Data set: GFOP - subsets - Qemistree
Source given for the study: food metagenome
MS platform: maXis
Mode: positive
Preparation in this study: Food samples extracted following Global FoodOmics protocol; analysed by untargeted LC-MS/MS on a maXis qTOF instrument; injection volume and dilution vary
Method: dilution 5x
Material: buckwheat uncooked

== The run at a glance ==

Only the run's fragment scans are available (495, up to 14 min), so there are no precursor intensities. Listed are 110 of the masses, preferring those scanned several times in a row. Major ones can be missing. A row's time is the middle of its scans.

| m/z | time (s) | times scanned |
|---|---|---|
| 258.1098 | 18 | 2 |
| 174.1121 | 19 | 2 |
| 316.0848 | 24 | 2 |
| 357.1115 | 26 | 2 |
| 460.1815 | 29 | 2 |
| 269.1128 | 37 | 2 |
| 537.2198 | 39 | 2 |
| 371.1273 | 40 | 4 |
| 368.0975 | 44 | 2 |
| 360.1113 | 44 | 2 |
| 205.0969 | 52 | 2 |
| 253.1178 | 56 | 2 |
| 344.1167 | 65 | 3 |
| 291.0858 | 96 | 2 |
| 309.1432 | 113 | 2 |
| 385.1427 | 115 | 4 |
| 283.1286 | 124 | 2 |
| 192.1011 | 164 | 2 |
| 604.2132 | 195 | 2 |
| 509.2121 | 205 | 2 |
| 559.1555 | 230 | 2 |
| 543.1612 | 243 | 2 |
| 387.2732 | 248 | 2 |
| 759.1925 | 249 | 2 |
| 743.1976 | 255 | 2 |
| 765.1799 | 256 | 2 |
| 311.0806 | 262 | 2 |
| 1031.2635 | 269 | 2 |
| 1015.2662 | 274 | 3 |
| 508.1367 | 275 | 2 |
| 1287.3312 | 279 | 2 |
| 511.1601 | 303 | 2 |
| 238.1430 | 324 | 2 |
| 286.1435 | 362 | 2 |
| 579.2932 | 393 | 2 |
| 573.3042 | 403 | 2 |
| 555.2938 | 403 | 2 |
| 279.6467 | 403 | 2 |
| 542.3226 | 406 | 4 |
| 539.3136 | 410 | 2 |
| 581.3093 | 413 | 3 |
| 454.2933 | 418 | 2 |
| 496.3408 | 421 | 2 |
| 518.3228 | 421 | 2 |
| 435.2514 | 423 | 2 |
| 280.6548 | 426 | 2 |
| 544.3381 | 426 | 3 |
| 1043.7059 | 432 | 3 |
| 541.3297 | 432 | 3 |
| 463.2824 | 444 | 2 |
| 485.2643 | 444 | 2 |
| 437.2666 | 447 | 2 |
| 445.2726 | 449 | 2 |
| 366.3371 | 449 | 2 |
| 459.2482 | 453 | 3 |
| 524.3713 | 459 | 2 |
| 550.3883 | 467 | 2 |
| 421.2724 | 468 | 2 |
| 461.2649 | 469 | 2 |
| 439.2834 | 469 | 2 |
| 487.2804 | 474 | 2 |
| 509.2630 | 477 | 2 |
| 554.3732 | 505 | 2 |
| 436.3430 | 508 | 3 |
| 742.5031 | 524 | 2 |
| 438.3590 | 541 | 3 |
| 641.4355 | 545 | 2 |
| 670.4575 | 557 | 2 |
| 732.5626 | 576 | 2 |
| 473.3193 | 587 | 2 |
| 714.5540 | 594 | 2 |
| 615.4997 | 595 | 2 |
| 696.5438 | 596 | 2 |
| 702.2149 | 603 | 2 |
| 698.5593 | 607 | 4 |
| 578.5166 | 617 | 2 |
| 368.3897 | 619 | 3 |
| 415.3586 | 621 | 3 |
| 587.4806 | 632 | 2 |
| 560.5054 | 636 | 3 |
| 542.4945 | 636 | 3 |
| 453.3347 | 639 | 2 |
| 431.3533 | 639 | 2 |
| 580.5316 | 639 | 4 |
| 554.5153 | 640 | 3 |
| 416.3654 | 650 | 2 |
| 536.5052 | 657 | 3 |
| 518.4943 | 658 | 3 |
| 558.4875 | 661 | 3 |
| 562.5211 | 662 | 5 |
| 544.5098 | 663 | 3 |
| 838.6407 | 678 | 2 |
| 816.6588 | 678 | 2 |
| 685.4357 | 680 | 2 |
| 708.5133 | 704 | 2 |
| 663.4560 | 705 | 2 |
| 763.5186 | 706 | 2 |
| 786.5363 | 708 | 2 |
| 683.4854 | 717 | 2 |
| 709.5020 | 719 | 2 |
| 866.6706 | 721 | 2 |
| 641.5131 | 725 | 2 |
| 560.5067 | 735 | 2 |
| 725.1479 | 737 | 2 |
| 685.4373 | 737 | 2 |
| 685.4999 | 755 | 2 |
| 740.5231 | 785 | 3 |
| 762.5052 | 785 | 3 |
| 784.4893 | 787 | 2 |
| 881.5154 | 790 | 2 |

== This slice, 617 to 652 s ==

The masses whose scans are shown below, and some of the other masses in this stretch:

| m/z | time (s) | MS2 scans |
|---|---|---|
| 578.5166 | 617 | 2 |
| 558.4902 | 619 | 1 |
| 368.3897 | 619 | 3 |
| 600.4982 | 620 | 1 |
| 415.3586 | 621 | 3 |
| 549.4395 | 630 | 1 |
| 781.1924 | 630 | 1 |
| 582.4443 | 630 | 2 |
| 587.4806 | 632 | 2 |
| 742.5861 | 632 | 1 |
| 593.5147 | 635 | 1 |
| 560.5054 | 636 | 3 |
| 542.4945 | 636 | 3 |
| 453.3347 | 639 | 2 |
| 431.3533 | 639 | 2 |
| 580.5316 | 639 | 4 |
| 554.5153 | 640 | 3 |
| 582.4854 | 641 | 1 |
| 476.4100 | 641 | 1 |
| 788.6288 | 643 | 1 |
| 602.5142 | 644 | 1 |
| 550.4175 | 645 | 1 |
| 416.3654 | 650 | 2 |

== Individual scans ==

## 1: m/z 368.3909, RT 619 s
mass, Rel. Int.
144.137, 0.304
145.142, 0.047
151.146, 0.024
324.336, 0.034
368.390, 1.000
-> Likely formula C24H49NO ([M+H]+, ion C24H50NO+). This scan alone may not settle the call.
Chance of each structure for C24H49NO [M+H]+: N-hexadecyloctanamide, CCCCCCCCCCCCCCCCNC(=O)CCCCCCC: 37%; not listed: 63%

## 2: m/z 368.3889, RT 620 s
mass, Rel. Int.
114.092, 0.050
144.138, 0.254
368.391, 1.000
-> Likely formula C24H49NO ([M+H]+, ion C24H50NO+). This scan alone may not settle the call.
Chance of each structure for C24H49NO [M+H]+: N-hexadecyloctanamide, CCCCCCCCCCCCCCCCNC(=O)CCCCCCC: 41%; not listed: 59%

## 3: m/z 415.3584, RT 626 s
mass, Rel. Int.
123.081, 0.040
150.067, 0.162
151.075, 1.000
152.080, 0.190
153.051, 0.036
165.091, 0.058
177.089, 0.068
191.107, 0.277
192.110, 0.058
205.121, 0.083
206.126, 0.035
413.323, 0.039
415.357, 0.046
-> Fragment formulas: 205.121 C13H17O2+, 191.107 C12H15O2+, 177.089 C11H13O2+, 151.075 C9H11O2+. Tentative composition C28H47O2+.
Chance of each structure for C28H46O2 [M+H]+: CC(C)=CCCC(C)CCCC(C)CCCC1(C)CCc2cc(O)c(C)c(C)c2O1: 28%; CC(C)=CCCC(C)CCCC(C)CCCC1(C)CCc2c(C)c(O)cc(C)c2O1: 13%; not listed: 59%

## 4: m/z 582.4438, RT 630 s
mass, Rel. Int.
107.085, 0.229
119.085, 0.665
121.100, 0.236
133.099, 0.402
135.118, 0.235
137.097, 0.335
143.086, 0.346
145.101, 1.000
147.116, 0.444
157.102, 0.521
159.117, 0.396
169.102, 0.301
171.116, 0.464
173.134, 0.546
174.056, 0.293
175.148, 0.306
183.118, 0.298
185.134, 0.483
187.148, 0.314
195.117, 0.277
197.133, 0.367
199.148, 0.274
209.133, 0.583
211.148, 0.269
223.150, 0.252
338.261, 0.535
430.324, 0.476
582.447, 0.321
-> Fragments with one fitting formula: 171.116 C13H15+, 157.102 C12H13+, 147.116 C11H15+, 145.101 C11H13+, 119.085 C9H11+.

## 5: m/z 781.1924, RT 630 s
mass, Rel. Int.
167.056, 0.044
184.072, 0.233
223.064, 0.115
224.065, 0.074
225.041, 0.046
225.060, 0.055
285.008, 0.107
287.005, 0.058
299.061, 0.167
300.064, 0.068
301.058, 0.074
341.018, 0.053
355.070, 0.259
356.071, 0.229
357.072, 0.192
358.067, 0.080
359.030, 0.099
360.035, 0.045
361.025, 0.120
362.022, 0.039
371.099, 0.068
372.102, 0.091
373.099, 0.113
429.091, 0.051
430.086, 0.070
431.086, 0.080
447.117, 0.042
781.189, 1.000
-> Likely siloxane background ion. This scan alone may not settle the call.

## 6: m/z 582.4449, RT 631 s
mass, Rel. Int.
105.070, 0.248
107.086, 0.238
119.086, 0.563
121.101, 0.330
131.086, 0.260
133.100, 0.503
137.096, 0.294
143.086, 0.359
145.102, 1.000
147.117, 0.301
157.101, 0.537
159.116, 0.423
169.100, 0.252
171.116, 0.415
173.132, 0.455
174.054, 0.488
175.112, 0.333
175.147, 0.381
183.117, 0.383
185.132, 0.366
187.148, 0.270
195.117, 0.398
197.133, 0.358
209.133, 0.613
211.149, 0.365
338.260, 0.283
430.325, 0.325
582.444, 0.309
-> Fragments with one fitting formula: 173.132 C13H17+, 157.101 C12H13+, 145.102 C11H13+, 133.100 C10H13+, 119.086 C9H11+.

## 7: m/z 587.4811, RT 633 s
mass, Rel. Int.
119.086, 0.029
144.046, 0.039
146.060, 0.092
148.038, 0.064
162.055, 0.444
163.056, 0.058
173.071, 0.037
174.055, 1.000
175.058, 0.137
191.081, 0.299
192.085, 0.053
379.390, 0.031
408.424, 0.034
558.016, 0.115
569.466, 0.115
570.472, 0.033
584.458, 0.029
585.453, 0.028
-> Neutral losses: H2O to 569.466. Peaks explained: 191.081 C10H11N2O2+, 174.055 C10H8NO2+, 162.055 C9H8NO2+. Tentative composition C36H63N2O4+.
Chance of each structure for C36H62N2O4 [M+H]+: CCCCCCCCCCCCCCCCCCCCCCCCCC(=O)NCCC1(O)C(=O)Nc2ccc(O)cc21 (in silico): 13%; not listed: 87%

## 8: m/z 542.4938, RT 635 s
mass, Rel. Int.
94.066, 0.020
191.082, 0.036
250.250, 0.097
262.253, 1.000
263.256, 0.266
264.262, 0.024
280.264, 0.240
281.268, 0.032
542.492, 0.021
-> Tentatively the lipid Cer 36:4;O2 (C36H65NO3, [M+H-H2O]+).

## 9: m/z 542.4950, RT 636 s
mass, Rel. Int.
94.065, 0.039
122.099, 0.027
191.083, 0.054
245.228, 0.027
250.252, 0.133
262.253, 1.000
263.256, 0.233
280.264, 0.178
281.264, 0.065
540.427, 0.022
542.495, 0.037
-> Peaks explained: 280.264 C18H34NO+, 262.253 C18H32N+, 250.252 C17H32N+. Tentatively the lipid Cer 36:4;O2 (C36H65NO3, [M+H-H2O]+).

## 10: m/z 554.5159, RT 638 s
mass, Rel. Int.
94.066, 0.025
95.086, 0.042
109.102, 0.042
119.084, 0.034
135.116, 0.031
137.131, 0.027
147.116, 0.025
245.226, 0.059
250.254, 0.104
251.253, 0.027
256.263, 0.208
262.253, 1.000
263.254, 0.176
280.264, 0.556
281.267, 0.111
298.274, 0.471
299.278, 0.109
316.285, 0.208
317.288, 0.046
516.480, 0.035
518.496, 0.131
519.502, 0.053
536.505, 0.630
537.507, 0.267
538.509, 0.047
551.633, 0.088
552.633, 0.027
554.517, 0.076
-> Neutral losses: H2O to 536.505, 2 H2O to 518.496. Fragments: 536.505 C34H66NO3+, 262.253 C18H32N+. Tentatively the lipid Cer 34:1;O3 (C34H67NO4, [M+H]+).

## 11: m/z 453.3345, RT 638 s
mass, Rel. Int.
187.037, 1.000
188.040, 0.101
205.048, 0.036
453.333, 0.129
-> Tentative composition C28H46NaO3+.
Chance of each structure for C28H46O3 [M+Na]+: Cc1c(O)cc2c(c1C=O)OC(C)(CCCC(C)CCCC(C)CCCC(C)C)CC2: 11%; Cc1cc(O)c(C=O)c2c1OC(C)(CCCC(C)CCCC(C)CCCC(C)C)CC2: 10%; CC(=O)c1c(O)ccc2c1OC(C)(CCCC(C)CCCC(C)CCCC(C)C)CC2: 6%; CC(=O)c1cc2c(cc1O)OC(C)(CCCC(C)CCCC(C)CCCC(C)C)CC2: 4%; not listed: 69%

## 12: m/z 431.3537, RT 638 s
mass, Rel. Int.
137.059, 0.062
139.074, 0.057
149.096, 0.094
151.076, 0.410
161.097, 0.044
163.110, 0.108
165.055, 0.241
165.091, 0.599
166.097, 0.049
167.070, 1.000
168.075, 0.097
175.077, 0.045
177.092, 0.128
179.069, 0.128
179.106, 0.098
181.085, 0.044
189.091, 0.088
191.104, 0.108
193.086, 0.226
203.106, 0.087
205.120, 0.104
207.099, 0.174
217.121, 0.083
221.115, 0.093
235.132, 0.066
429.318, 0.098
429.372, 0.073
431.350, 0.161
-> Tentative composition C28H47O3+. This scan alone may not settle the call.
Chance of each structure for C28H46O3 [M+H]+: CC1=C(C)C2=C(CCC(C)(CCCC(C)CCCC(C)CCCC(C)C)O2)C(=O)C1=O: 7%; CC(=CCC1=C(O)C(C)=C(C)C(=O)C1=O)CCCC(C)CCCC(C)CCCC(C)C: 4%; Cc1c(O)cc2c(c1C)OC(C)(CCCC(C)CCCC(C)CCCC(C)C)CC2=O: 3%; not listed: 86%

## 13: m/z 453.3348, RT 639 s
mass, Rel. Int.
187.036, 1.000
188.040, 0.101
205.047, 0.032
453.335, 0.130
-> Tentative composition C28H46NaO3+.
Chance of each structure for C28H46O3 [M+Na]+: Cc1c(O)cc2c(c1C=O)OC(C)(CCCC(C)CCCC(C)CCCC(C)C)CC2: 11%; Cc1cc(O)c(C=O)c2c1OC(C)(CCCC(C)CCCC(C)CCCC(C)C)CC2: 10%; CC(=O)c1c(O)ccc2c1OC(C)(CCCC(C)CCCC(C)CCCC(C)C)CC2: 6%; CC(=O)c1cc2c(cc1O)OC(C)(CCCC(C)CCCC(C)CCCC(C)C)CC2: 4%; not listed: 69%

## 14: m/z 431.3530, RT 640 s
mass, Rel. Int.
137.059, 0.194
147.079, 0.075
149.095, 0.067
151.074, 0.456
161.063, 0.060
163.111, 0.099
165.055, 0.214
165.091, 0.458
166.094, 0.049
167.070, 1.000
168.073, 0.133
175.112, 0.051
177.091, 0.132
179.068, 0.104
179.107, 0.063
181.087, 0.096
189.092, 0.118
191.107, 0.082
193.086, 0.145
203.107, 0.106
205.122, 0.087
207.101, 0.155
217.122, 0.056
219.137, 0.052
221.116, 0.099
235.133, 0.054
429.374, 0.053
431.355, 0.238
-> Tentative composition C28H47O3+. This scan alone may not settle the call.

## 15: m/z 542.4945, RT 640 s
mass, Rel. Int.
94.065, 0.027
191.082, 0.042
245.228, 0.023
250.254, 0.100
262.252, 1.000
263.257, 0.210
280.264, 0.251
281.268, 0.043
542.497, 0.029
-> Assigned ions: 280.264 C18H34NO+, 262.252 C18H32N+, 250.254 C17H32N+. Tentatively the lipid Cer 36:4;O2 (C36H65NO3, [M+H-H2O]+).

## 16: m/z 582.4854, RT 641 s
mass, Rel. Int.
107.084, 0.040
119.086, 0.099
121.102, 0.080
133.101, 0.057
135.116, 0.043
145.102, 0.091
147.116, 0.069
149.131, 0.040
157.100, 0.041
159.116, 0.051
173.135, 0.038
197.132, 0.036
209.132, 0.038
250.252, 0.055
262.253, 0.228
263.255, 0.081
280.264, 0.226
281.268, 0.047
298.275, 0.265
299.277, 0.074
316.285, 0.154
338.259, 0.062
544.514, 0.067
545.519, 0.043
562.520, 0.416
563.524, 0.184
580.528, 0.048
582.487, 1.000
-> Elutes with scan 8, and the two masses fit one molecule, C36H65NO3, as [M+H-H2O]+ there and [M+Na]+ here. That would make the ion C36H65NNaO3+.

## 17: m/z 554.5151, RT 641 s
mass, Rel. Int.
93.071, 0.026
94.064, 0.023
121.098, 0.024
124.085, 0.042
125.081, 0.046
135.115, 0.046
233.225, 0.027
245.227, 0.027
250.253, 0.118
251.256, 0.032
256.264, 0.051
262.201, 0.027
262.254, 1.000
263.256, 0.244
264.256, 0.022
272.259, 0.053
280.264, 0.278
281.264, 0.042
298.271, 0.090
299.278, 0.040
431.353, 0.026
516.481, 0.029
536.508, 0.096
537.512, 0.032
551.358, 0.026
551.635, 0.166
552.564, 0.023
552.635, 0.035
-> Assigned product ions: 298.271 C18H36NO2+, 280.264 C18H34NO+, 262.254 C18H32N+, 250.253 C17H32N+. Tentatively the lipid Cer 34:1;O3 (C34H67NO4, [M+H]+).

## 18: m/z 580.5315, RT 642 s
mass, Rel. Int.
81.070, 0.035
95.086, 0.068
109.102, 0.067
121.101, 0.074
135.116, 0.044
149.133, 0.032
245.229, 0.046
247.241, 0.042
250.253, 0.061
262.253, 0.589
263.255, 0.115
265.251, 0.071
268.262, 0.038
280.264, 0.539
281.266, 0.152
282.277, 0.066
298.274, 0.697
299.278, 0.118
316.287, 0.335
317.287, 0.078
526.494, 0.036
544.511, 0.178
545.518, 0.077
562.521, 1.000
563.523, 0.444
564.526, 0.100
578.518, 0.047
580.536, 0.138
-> Neutral losses: H2O to 562.521, 2 H2O to 544.511. Fragments: 562.521 C36H68NO3+, 298.274 C18H36NO2+. Tentatively the lipid Cer 36:2;O3 (C36H69NO4, [M+H]+).

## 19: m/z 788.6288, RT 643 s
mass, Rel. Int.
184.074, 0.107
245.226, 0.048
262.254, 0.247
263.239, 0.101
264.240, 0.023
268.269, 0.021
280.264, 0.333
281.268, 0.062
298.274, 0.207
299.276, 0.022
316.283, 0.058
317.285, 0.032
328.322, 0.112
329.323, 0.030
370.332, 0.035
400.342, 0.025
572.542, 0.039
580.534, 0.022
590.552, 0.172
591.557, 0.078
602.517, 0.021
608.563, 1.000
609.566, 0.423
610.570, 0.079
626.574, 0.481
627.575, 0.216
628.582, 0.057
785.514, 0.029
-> Neutral losses: C6H10O5 to 626.574, C6H12O6 to 608.563. Peaks explained: 626.574 C38H76NO5+, 608.563 C38H74NO4+. Tentatively the lipid HexCer 38:1;O4 (C44H85NO10, [M+H]+).

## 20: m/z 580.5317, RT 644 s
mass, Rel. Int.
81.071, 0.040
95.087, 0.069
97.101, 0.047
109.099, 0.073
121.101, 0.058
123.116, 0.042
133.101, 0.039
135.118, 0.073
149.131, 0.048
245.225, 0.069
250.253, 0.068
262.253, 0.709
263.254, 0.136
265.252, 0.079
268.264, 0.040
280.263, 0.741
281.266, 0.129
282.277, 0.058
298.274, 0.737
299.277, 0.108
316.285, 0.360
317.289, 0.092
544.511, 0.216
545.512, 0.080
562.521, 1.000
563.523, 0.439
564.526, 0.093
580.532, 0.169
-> Neutral losses: H2O to 562.521, 2 H2O to 544.511. Fragments: 562.521 C36H68NO3+, 280.263 C18H34NO+. Tentatively the lipid Cer 36:2;O3 (C36H69NO4, [M+H]+).

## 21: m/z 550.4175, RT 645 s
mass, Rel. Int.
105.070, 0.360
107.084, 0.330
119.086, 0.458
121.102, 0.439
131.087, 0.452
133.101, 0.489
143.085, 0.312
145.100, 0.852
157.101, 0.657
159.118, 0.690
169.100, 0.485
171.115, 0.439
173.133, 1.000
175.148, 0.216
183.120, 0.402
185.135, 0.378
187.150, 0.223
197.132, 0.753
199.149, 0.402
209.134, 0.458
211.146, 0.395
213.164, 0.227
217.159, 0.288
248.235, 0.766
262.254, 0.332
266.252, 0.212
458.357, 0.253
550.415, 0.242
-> Fragments with one fitting formula: 173.133 C13H17+, 159.118 C12H15+, 157.101 C12H13+, 133.101 C10H13+, 119.086 C9H11+.

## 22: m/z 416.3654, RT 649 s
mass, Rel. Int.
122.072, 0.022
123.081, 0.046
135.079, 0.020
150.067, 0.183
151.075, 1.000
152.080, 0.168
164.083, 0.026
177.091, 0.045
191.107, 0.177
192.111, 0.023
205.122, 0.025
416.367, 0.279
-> Ranked ion formulas (unconfirmed): C26H46N3O+, score 0.08; C24H51NO2P+, score 0.08.

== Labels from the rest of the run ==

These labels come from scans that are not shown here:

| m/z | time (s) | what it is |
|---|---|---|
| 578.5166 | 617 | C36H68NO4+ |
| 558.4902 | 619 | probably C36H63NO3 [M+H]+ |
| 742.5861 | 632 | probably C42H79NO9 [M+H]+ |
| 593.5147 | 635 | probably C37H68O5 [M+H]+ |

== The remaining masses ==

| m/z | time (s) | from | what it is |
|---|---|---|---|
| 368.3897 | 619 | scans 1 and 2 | probably C24H49NO [M+H]+ |
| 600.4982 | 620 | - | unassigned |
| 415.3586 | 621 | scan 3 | tentatively C28H47O2+ |
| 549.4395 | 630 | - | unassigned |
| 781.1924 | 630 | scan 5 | probably a siloxane background ion |
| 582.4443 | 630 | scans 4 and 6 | unassigned |
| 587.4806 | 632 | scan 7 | tentatively C36H63N2O4+ |
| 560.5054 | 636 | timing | probably [M+H]+ of the molecule that gives 542.4945 (tentatively Cer 36:4;O2) |
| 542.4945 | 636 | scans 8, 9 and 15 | tentatively Cer 36:4;O2, C36H65NO3 [M+H-H2O]+ |
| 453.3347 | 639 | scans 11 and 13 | tentatively C28H46NaO3+ |
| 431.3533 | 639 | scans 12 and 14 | tentatively C28H47O3+ |
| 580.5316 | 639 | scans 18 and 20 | tentatively Cer 36:2;O3, C36H69NO4 [M+H]+ |
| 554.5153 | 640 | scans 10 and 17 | tentatively Cer 34:1;O3, C34H67NO4 [M+H]+ |
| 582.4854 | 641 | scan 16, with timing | probably [M+Na]+ of the molecule that gives 542.4945 (tentatively Cer 36:4;O2) |
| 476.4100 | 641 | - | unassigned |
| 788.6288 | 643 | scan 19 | tentatively HexCer 38:1;O4, C44H85NO10 [M+H]+ |
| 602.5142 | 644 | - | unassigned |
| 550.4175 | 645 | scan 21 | unassigned |
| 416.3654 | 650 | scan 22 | unassigned |

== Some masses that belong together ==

- At 636 s, 3 masses probably come from one molecule, tentatively Cer 36:4;O2 (C36H65NO3): 542.4945 [M+H-H2O]+, 560.5054 [M+H]+ and 582.4854 [M+Na]+.